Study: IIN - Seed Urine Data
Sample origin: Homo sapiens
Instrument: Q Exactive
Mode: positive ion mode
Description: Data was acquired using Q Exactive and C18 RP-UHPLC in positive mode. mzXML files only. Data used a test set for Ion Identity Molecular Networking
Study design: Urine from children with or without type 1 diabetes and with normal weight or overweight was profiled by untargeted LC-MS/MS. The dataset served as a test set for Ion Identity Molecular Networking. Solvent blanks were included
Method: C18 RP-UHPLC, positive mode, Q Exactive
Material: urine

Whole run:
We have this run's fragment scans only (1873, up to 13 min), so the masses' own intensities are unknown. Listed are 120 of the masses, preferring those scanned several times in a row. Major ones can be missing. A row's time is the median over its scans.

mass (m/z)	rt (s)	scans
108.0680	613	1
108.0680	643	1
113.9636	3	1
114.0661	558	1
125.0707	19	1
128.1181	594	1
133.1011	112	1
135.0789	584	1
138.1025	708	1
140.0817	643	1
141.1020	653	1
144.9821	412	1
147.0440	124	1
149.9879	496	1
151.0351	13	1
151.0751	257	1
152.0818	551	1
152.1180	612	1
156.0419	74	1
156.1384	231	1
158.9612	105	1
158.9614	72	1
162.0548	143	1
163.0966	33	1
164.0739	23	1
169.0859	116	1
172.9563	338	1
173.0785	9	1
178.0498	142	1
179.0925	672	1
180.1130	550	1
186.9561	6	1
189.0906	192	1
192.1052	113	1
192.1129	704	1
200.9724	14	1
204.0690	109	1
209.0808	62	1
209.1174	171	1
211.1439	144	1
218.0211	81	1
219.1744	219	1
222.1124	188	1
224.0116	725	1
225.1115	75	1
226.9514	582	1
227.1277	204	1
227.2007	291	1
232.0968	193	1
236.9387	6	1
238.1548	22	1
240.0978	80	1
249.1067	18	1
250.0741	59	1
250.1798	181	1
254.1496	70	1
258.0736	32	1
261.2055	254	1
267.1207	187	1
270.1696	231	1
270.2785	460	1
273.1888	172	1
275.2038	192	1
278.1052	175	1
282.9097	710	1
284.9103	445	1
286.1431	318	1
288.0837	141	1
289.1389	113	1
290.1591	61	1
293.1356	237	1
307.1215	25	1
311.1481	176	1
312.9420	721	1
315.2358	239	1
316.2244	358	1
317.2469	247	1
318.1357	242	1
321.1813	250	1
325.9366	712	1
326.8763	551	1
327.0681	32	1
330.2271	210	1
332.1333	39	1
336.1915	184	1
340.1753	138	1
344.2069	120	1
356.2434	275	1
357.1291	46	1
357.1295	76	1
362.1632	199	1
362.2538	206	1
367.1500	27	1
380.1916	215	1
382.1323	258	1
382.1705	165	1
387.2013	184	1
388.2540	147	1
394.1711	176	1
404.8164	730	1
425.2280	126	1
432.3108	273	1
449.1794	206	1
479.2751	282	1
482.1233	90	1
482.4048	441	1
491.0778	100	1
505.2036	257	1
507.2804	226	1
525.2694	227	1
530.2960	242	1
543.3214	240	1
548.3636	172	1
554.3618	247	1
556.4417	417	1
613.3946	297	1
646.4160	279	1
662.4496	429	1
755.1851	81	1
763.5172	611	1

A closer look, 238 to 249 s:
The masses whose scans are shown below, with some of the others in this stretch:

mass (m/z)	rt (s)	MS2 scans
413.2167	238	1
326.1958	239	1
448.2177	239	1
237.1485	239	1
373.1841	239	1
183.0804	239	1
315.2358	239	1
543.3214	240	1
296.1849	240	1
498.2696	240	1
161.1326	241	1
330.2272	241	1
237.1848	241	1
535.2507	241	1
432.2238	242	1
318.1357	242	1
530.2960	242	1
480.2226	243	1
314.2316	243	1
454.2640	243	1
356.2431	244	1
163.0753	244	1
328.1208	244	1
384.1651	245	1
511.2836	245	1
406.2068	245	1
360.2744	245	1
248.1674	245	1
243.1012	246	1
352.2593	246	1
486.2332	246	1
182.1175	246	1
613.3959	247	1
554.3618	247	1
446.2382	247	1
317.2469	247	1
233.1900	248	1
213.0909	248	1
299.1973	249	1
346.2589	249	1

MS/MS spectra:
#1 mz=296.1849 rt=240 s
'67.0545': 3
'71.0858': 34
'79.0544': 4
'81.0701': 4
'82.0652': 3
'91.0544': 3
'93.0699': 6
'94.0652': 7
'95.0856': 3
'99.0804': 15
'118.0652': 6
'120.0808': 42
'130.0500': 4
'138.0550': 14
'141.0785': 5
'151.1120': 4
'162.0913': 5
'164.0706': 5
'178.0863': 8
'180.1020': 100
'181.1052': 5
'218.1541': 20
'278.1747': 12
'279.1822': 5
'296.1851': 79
Level 4: C16H26NO4+.
Fragment ions:
71.0858: C5H11+
93.0699: C7H9+
94.0652: C6H8N+
99.0804: C6H11O+
118.0652: C8H8N+
120.0808: C8H10N+
130.0500: C5H8NO3+
138.0550: C7H8NO2+
151.1120: C10H15O+
162.0913: C10H12NO+
164.0706: C9H10NO2+
178.0863: C10H12NO2+
180.1020: C10H14NO2+
218.1541: C14H20NO+ (C2H6O3 lost)
278.1747: C16H24NO3+ (H2O lost)
296.1851: C16H26NO4+ precursor

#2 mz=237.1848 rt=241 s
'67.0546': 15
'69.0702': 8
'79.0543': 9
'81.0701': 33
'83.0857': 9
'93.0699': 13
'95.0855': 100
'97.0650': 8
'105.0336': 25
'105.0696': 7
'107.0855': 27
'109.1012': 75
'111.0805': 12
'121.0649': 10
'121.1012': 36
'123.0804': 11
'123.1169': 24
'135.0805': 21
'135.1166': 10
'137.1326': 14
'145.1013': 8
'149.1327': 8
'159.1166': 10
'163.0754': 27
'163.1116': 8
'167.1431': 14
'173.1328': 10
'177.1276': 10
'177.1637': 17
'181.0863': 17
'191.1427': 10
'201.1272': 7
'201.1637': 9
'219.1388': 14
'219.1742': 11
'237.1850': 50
Composition C15H25O2+; not identified further. Estimated probability 1.00.
Fragment ions:
67.0546: C5H7+
69.0702: C5H9+
79.0543: C6H7+
81.0701: C6H9+
83.0857: C6H11+
93.0699: C7H9+
95.0855: C7H11+
97.0650: C6H9O+
105.0336: C7H5O+
105.0696: C8H9+
107.0855: C8H11+
109.1012: C8H13+
111.0805: C7H11O+
121.0649: C8H9O+
121.1012: C9H13+
123.0804: C8H11O+
123.1169: C9H15+
135.0805: C9H11O+
135.1166: C10H15+
137.1326: C10H17+
149.1327: C11H17+ (C4H8O2 lost)
159.1166: C12H15+
163.1116: C11H15O+ (C4H10O lost)
167.1431: C11H19O+ (C4H6O lost)
173.1328: C13H17+
177.1276: C12H17O+ (C3H8O lost)
177.1637: C13H21+ (C2H4O2 lost)
191.1427: C13H19O+ (C2H6O lost)
201.1637: C15H21+ (2 H2O lost)
219.1742: C15H23O+ (H2O lost)
237.1850: C15H25O2+ precursor

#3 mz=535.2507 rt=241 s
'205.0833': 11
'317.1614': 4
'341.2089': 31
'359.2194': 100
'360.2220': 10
C26H40NaO10+; most likely C26H40O10 as [M+Na]+. No structure assigned. Estimated probability 0.99.
Fragment ions:
205.0833: C10H14NaO3+
341.2089: C20H30NaO3+
359.2194: C20H32NaO4+

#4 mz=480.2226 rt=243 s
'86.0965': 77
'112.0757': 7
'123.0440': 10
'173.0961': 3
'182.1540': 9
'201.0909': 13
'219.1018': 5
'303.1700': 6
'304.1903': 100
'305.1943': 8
C24H34NO9+; most likely C24H33NO9 as [M+H]+. No structure assigned. Estimated probability 0.94.
Fragment ions:
86.0965: C5H12N+
112.0757: C6H10NO+
123.0440: C7H7O2+
182.1540: C11H20NO+
201.0909: C13H13O2+
219.1018: C13H15O3+
304.1903: C18H26NO3+

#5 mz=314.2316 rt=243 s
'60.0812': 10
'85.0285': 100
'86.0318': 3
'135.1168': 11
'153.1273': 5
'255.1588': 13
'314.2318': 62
CAR 10:1, C17H32NO4, [M]+ (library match). The chain is known only by its carbons and double bonds. Class: acylcarnitine.
Fragment ions:
60.0812: C3H10N+
85.0285: C4H5O2+
135.1168: C10H15+
153.1273: C10H17O+
255.1588: C14H23O4+ (C3H9N lost)
314.2318: C17H32NO4+ precursor

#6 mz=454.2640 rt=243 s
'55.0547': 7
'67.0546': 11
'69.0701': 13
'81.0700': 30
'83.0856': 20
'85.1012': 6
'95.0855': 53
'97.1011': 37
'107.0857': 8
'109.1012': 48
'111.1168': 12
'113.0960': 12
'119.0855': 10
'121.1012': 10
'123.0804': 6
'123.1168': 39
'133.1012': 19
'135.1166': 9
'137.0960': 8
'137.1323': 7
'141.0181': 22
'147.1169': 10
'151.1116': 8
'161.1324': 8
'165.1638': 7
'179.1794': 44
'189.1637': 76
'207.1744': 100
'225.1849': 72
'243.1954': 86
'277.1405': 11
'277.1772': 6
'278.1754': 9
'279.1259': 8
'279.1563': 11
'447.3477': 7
C20H40NO10+; most likely C20H36O10 as [M+NH4]+. No structure assigned. Estimated probability 0.99. Class: Fatty Acyls.
Fragment ions:
55.0547: C4H7+
67.0546: C5H7+
69.0701: C5H9+
81.0700: C6H9+
83.0856: C6H11+
85.1012: C6H13+
95.0855: C7H11+
97.1011: C7H13+
107.0857: C8H11+
109.1012: C8H13+
111.1168: C8H15+
113.0960: C7H13O+
119.0855: C9H11+
121.1012: C9H13+
123.0804: C8H11O+
123.1168: C9H15+
133.1012: C10H13+
135.1166: C10H15+
137.0960: C9H13O+
137.1323: C10H17+
141.0181: C6H5O4+
147.1169: C11H15+
151.1116: C10H15O+
161.1324: C12H17+
165.1638: C12H21+
179.1794: C13H23+
189.1637: C14H21+
207.1744: C14H23O+
225.1849: C14H25O2+
243.1954: C14H27O3+

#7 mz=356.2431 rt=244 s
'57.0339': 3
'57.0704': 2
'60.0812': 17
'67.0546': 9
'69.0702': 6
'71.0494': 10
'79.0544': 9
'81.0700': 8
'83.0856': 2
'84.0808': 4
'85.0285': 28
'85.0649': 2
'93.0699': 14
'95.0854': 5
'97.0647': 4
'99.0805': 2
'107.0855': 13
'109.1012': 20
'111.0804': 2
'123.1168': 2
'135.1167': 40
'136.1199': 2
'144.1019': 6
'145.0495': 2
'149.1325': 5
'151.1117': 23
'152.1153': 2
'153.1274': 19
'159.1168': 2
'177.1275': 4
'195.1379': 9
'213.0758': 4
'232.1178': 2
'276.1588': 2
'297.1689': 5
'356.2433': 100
[M+H]+ of CAR 12:2;O, C19H33NO5 (rule-based lipid annotation).
Fragment ions:
57.0339: C3H5O+
57.0704: C4H9+
60.0812: C3H10N+
67.0546: C5H7+
69.0702: C5H9+
71.0494: C4H7O+
79.0544: C6H7+
81.0700: C6H9+
83.0856: C6H11+
84.0808: C5H10N+
85.0285: C4H5O2+
85.0649: C5H9O+
93.0699: C7H9+
95.0854: C7H11+
97.0647: C6H9O+
99.0805: C6H11O+
107.0855: C8H11+
109.1012: C8H13+
111.0804: C7H11O+
123.1168: C9H15+
135.1167: C10H15+
144.1019: C7H14NO2+
145.0495: C6H9O4+
149.1325: C11H17+
151.1117: C10H15O+
153.1274: C10H17O+
159.1168: C12H15+
177.1275: C12H17O+
195.1379: C12H19O2+
213.0758: C10H13O5+
232.1178: C10H18NO5+
276.1588: C16H22NO3+
297.1689: C16H25O5+ (C3H9N lost)
356.2433: C19H34NO5+ precursor

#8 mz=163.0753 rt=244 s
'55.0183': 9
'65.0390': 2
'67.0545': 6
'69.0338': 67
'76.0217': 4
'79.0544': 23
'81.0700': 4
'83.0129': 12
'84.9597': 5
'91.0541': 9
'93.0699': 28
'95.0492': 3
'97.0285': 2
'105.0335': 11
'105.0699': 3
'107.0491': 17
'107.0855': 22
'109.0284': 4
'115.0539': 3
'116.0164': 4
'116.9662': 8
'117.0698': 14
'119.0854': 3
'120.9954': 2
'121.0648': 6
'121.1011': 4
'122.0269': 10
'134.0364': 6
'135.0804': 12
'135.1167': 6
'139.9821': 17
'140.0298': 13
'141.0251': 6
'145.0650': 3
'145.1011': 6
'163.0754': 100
Composition C10H11O2+; not identified further. Estimated probability 0.99.
Fragment ions:
55.0183: C3H3O+
67.0545: C5H7+ (C5H4O2 lost)
69.0338: C4H5O+ (C6H6O lost)
79.0544: C6H7+ (C4H4O2 lost)
81.0700: C6H9+ (C4H2O2 lost)
83.0129: C4H3O2+ (C6H8 lost)
91.0541: C7H7+ (C3H4O2 lost)
93.0699: C7H9+ (C3H2O2 lost)
95.0492: C6H7O+ (C4H4O lost)
105.0335: C7H5O+ (C3H6O lost)
105.0699: C8H9+ (C2H2O2 lost)
107.0491: C7H7O+ (C3H4O lost)
107.0855: C8H11+ (C2O2 lost)
109.0284: C6H5O2+ (C4H6 lost)
115.0539: C9H7+ (CH4O2 lost)
117.0698: C9H9+ (CH2O2 lost)
119.0854: C9H11+ (CO2 lost)
121.0648: C8H9O+ (C2H2O lost)
135.0804: C9H11O+ (CO lost)
145.0650: C10H9O+ (H2O lost)
163.0754: C10H11O2+ precursor

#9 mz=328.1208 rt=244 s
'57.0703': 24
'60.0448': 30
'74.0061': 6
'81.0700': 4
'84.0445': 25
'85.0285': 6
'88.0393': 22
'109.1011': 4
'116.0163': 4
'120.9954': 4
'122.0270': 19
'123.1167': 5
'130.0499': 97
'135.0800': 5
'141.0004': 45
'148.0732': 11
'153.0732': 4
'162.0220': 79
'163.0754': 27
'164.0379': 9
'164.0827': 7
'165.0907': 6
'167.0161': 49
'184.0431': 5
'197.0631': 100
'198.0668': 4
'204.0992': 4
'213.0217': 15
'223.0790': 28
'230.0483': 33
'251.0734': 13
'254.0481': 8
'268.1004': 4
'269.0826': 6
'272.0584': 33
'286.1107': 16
C15H22NO5S+; most likely C15H21NO5S as [M+H]+. No structure assigned. Estimated probability 0.99. Class: Carboxylic acids and derivatives.
Fragment ions:
57.0703: C4H9+
60.0448: C2H6NO+
74.0061: C2H4NS+
81.0700: C6H9+
84.0445: C4H6NO+
85.0285: C4H5O2+
88.0393: C3H6NO2+
120.9954: C3H5O3S+
122.0270: C3H8NO2S+
123.1167: C9H15+
130.0499: C5H8NO3+
135.0800: C9H11O+
141.0004: C6H5O2S+
162.0220: C5H8NO3S+
163.0754: C10H11O2+
164.0379: C5H10NO3S+
165.0907: C10H13O2+
167.0161: C8H7O2S+
184.0431: C8H10NO2S+
197.0631: C10H13O2S+
213.0217: C9H9O4S+
223.0790: C12H15O2S+
230.0483: C9H12NO4S+ (C6H10O lost)
251.0734: C13H15O3S+ (C2H7NO2 lost)
254.0481: C11H12NO4S+ (C4H10O lost)
272.0584: C11H14NO5S+ (C4H8 lost)
286.1107: C13H20NO4S+ (C2H2O lost)
Chance of each structure for C15H21NO5S [M+H]+:
CC(=O)NC(CSc1cc(O)c(C(C)(C)C)cc1O)C(=O)O (in silico): 0.09
CC(=O)NC(CSc1c(O)ccc(O)c1C(C)(C)C)C(=O)O (in silico): 0.03
other: 0.88

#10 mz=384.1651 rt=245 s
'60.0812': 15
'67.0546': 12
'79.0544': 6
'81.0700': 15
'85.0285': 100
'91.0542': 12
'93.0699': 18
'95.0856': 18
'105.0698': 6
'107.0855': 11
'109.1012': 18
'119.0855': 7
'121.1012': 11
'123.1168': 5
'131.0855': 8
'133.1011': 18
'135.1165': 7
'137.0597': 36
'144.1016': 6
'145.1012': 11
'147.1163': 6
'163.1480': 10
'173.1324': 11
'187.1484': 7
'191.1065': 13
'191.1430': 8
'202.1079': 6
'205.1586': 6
C18H26NO8+; most likely C18H22O8 as [M+NH4]+. No structure assigned. Estimated probability 0.89.
Fragment ions:
67.0546: C5H7+
79.0544: C6H7+
81.0700: C6H9+
85.0285: C4H5O2+
91.0542: C7H7+
93.0699: C7H9+
95.0856: C7H11+
105.0698: C8H9+
107.0855: C8H11+
109.1012: C8H13+
119.0855: C9H11+
121.1012: C9H13+
123.1168: C9H15+
131.0855: C10H11+
133.1011: C10H13+
135.1165: C10H15+
137.0597: C8H9O2+
145.1012: C11H13+
147.1163: C11H15+
163.1480: C12H19+
173.1324: C13H17+
187.1484: C14H19+
191.1065: C12H15O2+
191.1430: C13H19O+
202.1079: C9H16NO4+
205.1586: C14H21O+

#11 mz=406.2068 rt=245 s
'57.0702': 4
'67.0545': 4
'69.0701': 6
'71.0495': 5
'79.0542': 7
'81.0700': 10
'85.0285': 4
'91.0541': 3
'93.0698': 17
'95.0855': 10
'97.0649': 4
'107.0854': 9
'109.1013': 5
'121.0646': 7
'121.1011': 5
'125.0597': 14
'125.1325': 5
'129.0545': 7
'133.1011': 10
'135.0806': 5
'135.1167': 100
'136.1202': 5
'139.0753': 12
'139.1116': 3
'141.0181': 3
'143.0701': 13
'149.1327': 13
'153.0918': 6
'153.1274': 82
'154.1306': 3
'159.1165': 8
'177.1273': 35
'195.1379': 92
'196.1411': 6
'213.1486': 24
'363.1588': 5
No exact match. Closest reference: 2-[2-[(Z)-pent-2-enyl]-3-[3,4,5-trihydroxy-6-(hydroxymethyl)oxan-2-yl]oxycyclopentyl]acetic acid, CCC=CCC1C(CC(=O)O)CCC1OC1OC(CO)C(O)C(O)C1O ([M+NH4]+ 392.2279), shifted by +13.9793 (+O -H2). Ion C18H32NO9+, neutral C18H28O9. The formula is firmer than the structure.
Fragment ions:
57.0702: C4H9+
67.0545: C5H7+
69.0701: C5H9+
71.0495: C4H7O+
79.0542: C6H7+
81.0700: C6H9+
85.0285: C4H5O2+
91.0541: C7H7+
93.0698: C7H9+
95.0855: C7H11+
97.0649: C6H9O+
107.0854: C8H11+
121.0646: C8H9O+
121.1011: C9H13+
125.0597: C7H9O2+
133.1011: C10H13+
135.0806: C9H11O+
135.1167: C10H15+
139.0753: C8H11O2+
141.0181: C6H5O4+
149.1327: C11H17+
153.0918: C9H13O2+
153.1274: C10H17O+
159.1165: C12H15+
177.1273: C12H17O+
195.1379: C12H19O2+

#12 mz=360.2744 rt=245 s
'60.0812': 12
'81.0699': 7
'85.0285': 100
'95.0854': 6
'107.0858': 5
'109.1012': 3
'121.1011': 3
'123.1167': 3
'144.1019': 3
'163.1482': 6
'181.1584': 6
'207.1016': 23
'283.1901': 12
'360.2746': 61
acylcarnitine; CAR 12:0;O; C19H37NO5; [M+H]+. The places of the oxygens and of any double bond are not determined.
Fragment ions:
60.0812: C3H10N+
81.0699: C6H9+
85.0285: C4H5O2+
95.0854: C7H11+
107.0858: C8H11+
163.1482: C12H19+
181.1584: C12H21O+
283.1901: C16H27O4+
360.2746: C19H38NO5+ precursor

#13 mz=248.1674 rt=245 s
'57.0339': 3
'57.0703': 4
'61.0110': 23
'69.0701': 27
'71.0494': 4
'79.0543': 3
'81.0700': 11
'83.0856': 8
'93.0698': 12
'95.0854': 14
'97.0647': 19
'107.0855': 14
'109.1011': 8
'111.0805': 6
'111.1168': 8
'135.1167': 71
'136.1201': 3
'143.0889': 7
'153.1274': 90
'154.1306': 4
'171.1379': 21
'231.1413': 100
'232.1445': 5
Composition C12H26NO2S+; not identified further. Estimated probability 0.98.
Fragment ions:
61.0110: C2H5S+
69.0701: C5H9+
81.0700: C6H9+
83.0856: C6H11+
93.0698: C7H9+
95.0854: C7H11+
97.0647: C6H9O+
107.0855: C8H11+
109.1011: C8H13+
111.0805: C7H11O+
111.1168: C8H15+
135.1167: C10H15+
143.0889: C8H15S+
153.1274: C10H17O+
171.1379: C10H19O2+ (C2H7NS lost)
231.1413: C12H23O2S+ (NH3 lost)

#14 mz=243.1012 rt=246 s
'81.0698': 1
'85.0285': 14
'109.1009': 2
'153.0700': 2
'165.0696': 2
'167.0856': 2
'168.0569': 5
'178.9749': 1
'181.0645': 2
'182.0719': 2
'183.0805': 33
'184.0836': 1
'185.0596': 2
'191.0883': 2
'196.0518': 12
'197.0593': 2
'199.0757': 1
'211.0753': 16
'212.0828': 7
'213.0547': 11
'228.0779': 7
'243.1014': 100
Composition C15H15O3+; not identified further. Estimated probability 1.00.
Fragment ions:
85.0285: C4H5O2+
153.0700: C12H9+ (C3H6O3 lost)
165.0696: C13H9+ (C2H6O3 lost)
167.0856: C13H11+ (C2H4O3 lost)
168.0569: C12H8O+•
181.0645: C13H9O+ (C2H6O2 lost)
183.0805: C13H11O+ (C2H4O2 lost)
185.0596: C12H9O2+ (C3H6O lost)
196.0518: C13H8O2+•
197.0593: C13H9O2+ (C2H6O lost)
211.0753: C14H11O2+ (CH4O lost)
212.0828: C14H12O2+•
213.0547: C13H9O3+ (C2H6 lost)
228.0779: C14H12O3+•
243.1014: C15H15O3+ precursor

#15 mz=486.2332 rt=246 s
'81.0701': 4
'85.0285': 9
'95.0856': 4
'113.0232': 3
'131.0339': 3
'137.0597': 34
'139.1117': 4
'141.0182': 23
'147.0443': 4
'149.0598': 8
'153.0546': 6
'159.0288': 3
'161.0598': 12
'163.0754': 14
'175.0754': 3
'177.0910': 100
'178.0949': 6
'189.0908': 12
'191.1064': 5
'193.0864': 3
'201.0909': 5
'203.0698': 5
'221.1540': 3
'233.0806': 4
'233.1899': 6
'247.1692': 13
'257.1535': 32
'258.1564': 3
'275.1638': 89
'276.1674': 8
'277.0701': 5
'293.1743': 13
C23H36NO10+; most likely C23H32O10 as [M+NH4]+. No structure assigned. Estimated probability 0.98.
Fragment ions:
85.0285: C4H5O2+
137.0597: C8H9O2+
139.1117: C9H15O+
141.0182: C6H5O4+
149.0598: C9H9O2+
153.0546: C8H9O3+
161.0598: C10H9O2+
163.0754: C10H11O2+
177.0910: C11H13O2+
189.0908: C12H13O2+
191.1064: C12H15O2+
201.0909: C13H13O2+
203.0698: C12H11O3+
233.0806: C13H13O4+
233.1899: C16H25O+
247.1692: C16H23O2+
257.1535: C17H21O2+
275.1638: C17H23O3+
293.1743: C17H25O4+

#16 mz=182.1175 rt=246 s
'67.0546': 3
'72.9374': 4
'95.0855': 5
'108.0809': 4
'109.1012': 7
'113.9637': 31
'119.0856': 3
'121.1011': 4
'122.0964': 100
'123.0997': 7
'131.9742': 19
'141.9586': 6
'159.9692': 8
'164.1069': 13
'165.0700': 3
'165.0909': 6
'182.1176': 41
C10H16NO2+; most likely C10H15NO2 as [M+H]+. No structure assigned. Estimated probability 0.96.
Fragment ions:
95.0855: C7H11+ (C3H5NO2 lost)
109.1012: C8H13+ (C2H3NO2 lost)
121.1011: C9H13+ (CH3NO2 lost)
122.0964: C8H12N+ (C2H4O2 lost)
164.1069: C10H14NO+ (H2O lost)
165.0909: C10H13O2+ (NH3 lost)
182.1176: C10H16NO2+ precursor
Chance of each structure for C10H15NO2 [M+H]+:
3-(2,4,5-trimethyl-1H-pyrrol-3-yl)propanoic acid, Cc1[nH]c(C)c(CCC(=O)O)c1C: 0.13
3-(3,4,5-trimethyl-1H-pyrrol-2-yl)propanoic acid, Cc1[nH]c(CCC(=O)O)c(C)c1C: 0.06
other: 0.81

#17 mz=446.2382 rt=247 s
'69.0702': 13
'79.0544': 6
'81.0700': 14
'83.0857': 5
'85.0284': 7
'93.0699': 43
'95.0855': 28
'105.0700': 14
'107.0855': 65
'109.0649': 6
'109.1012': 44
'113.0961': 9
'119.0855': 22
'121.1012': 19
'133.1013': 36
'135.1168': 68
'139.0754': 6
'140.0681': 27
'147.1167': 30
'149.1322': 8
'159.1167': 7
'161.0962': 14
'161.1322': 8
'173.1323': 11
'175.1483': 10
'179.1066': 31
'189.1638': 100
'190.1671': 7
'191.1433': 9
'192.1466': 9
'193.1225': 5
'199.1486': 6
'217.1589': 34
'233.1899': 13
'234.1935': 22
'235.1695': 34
C21H36NO9+; most likely C21H32O9 as [M+NH4]+. No structure assigned. Estimated probability 0.96. Class: Prenol lipids.
Fragment ions:
69.0702: C5H9+
79.0544: C6H7+
81.0700: C6H9+
83.0857: C6H11+
85.0284: C4H5O2+
93.0699: C7H9+
95.0855: C7H11+
105.0700: C8H9+
107.0855: C8H11+
109.0649: C7H9O+
109.1012: C8H13+
113.0961: C7H13O+
119.0855: C9H11+
121.1012: C9H13+
133.1013: C10H13+
135.1168: C10H15+
139.0754: C8H11O2+
147.1167: C11H15+
149.1322: C11H17+
159.1167: C12H15+
161.0962: C11H13O+
161.1322: C12H17+
173.1323: C13H17+
175.1483: C13H19+
179.1066: C11H15O2+
189.1638: C14H21+
191.1433: C13H19O+
193.1225: C12H17O2+
199.1486: C15H19+
217.1589: C15H21O+
233.1899: C16H25O+
235.1695: C15H23O2+

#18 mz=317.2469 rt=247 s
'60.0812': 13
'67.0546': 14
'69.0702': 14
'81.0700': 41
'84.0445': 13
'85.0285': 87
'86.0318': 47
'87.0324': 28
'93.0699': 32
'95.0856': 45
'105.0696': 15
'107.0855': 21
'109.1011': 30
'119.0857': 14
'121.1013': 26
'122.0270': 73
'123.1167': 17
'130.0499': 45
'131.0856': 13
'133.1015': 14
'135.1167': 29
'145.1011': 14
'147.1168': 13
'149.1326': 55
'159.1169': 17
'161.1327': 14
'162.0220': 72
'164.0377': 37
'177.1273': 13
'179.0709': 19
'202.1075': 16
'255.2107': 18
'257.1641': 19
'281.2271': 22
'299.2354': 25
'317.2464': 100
Composition C21H33O2+; not identified further. Estimated probability 1.00.
Fragment ions:
67.0546: C5H7+
69.0702: C5H9+
81.0700: C6H9+
85.0285: C4H5O2+
93.0699: C7H9+
95.0856: C7H11+
105.0696: C8H9+
107.0855: C8H11+
109.1011: C8H13+
119.0857: C9H11+
121.1013: C9H13+
123.1167: C9H15+
131.0856: C10H11+
133.1015: C10H13+
135.1167: C10H15+
145.1011: C11H13+
147.1168: C11H15+
149.1326: C11H17+
159.1169: C12H15+
161.1327: C12H17+
177.1273: C12H17O+
255.2107: C19H27+ (C2H6O2 lost)
281.2271: C21H29+ (2 H2O lost)
317.2464: C21H33O2+ precursor
Chance of each structure for C21H32O2 [M+H]+:
Cyclopregnol, CC(=O)C1CCC2C3CC(O)C45CC4CCC5(C)C3CCC12C: 0.05
3beta-hydroxypregn-4-ene-20-one, CC(=O)C1CCC2C3CCC4=CC(O)CCC4(C)C3CCC12C: 0.04
pregnenolone, CC(=O)C1CCC2C3CC=C4CC(O)CCC4(C)C3CCC12C: 0.04
other: 0.87

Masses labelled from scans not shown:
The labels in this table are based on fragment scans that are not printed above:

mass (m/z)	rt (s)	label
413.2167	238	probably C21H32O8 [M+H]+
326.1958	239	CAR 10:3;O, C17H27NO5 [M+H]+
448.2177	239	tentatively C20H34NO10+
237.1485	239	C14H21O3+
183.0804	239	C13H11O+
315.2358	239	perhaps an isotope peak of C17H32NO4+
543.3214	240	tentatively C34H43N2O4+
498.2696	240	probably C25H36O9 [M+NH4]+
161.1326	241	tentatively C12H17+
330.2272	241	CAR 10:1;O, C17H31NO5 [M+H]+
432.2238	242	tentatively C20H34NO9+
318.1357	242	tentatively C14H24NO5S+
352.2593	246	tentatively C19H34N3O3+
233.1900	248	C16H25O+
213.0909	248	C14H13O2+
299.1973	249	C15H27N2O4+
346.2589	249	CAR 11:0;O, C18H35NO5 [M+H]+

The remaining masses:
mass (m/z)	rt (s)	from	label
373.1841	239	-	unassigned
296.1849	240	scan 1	C16H26NO4+
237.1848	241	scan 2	C15H25O2+
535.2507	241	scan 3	probably C26H40O10 [M+Na]+
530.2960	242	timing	probably [M+NH4]+ of the molecule that gives 535.2507 (C26H40O10)
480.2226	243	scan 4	probably C24H33NO9 [M+H]+
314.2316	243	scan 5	putatively CAR 10:1, C17H32NO4 [M]+
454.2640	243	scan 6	probably C20H36O10 [M+NH4]+
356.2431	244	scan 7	CAR 12:2;O, C19H33NO5 [M+H]+
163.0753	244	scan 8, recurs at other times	C10H11O2+ (perhaps background, or a peak's tail)
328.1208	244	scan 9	probably C15H21NO5S [M+H]+
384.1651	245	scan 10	probably C18H22O8 [M+NH4]+
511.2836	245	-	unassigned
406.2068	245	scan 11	probably C18H28O9 [M+NH4]+
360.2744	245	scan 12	CAR 12:0;O, C19H37NO5 [M+H]+
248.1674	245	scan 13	C12H26NO2S+
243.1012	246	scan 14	C15H15O3+
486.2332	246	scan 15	probably C23H32O10 [M+NH4]+
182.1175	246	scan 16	probably C10H15NO2 [M+H]+
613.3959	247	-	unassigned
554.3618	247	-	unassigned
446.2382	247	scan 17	probably C21H32O9 [M+NH4]+
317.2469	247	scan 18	C21H33O2+

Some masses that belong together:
- At 241 s, 2 masses probably come from one molecule, C26H40O10: 535.2507 [M+Na]+ and 530.2960 [M+NH4]+.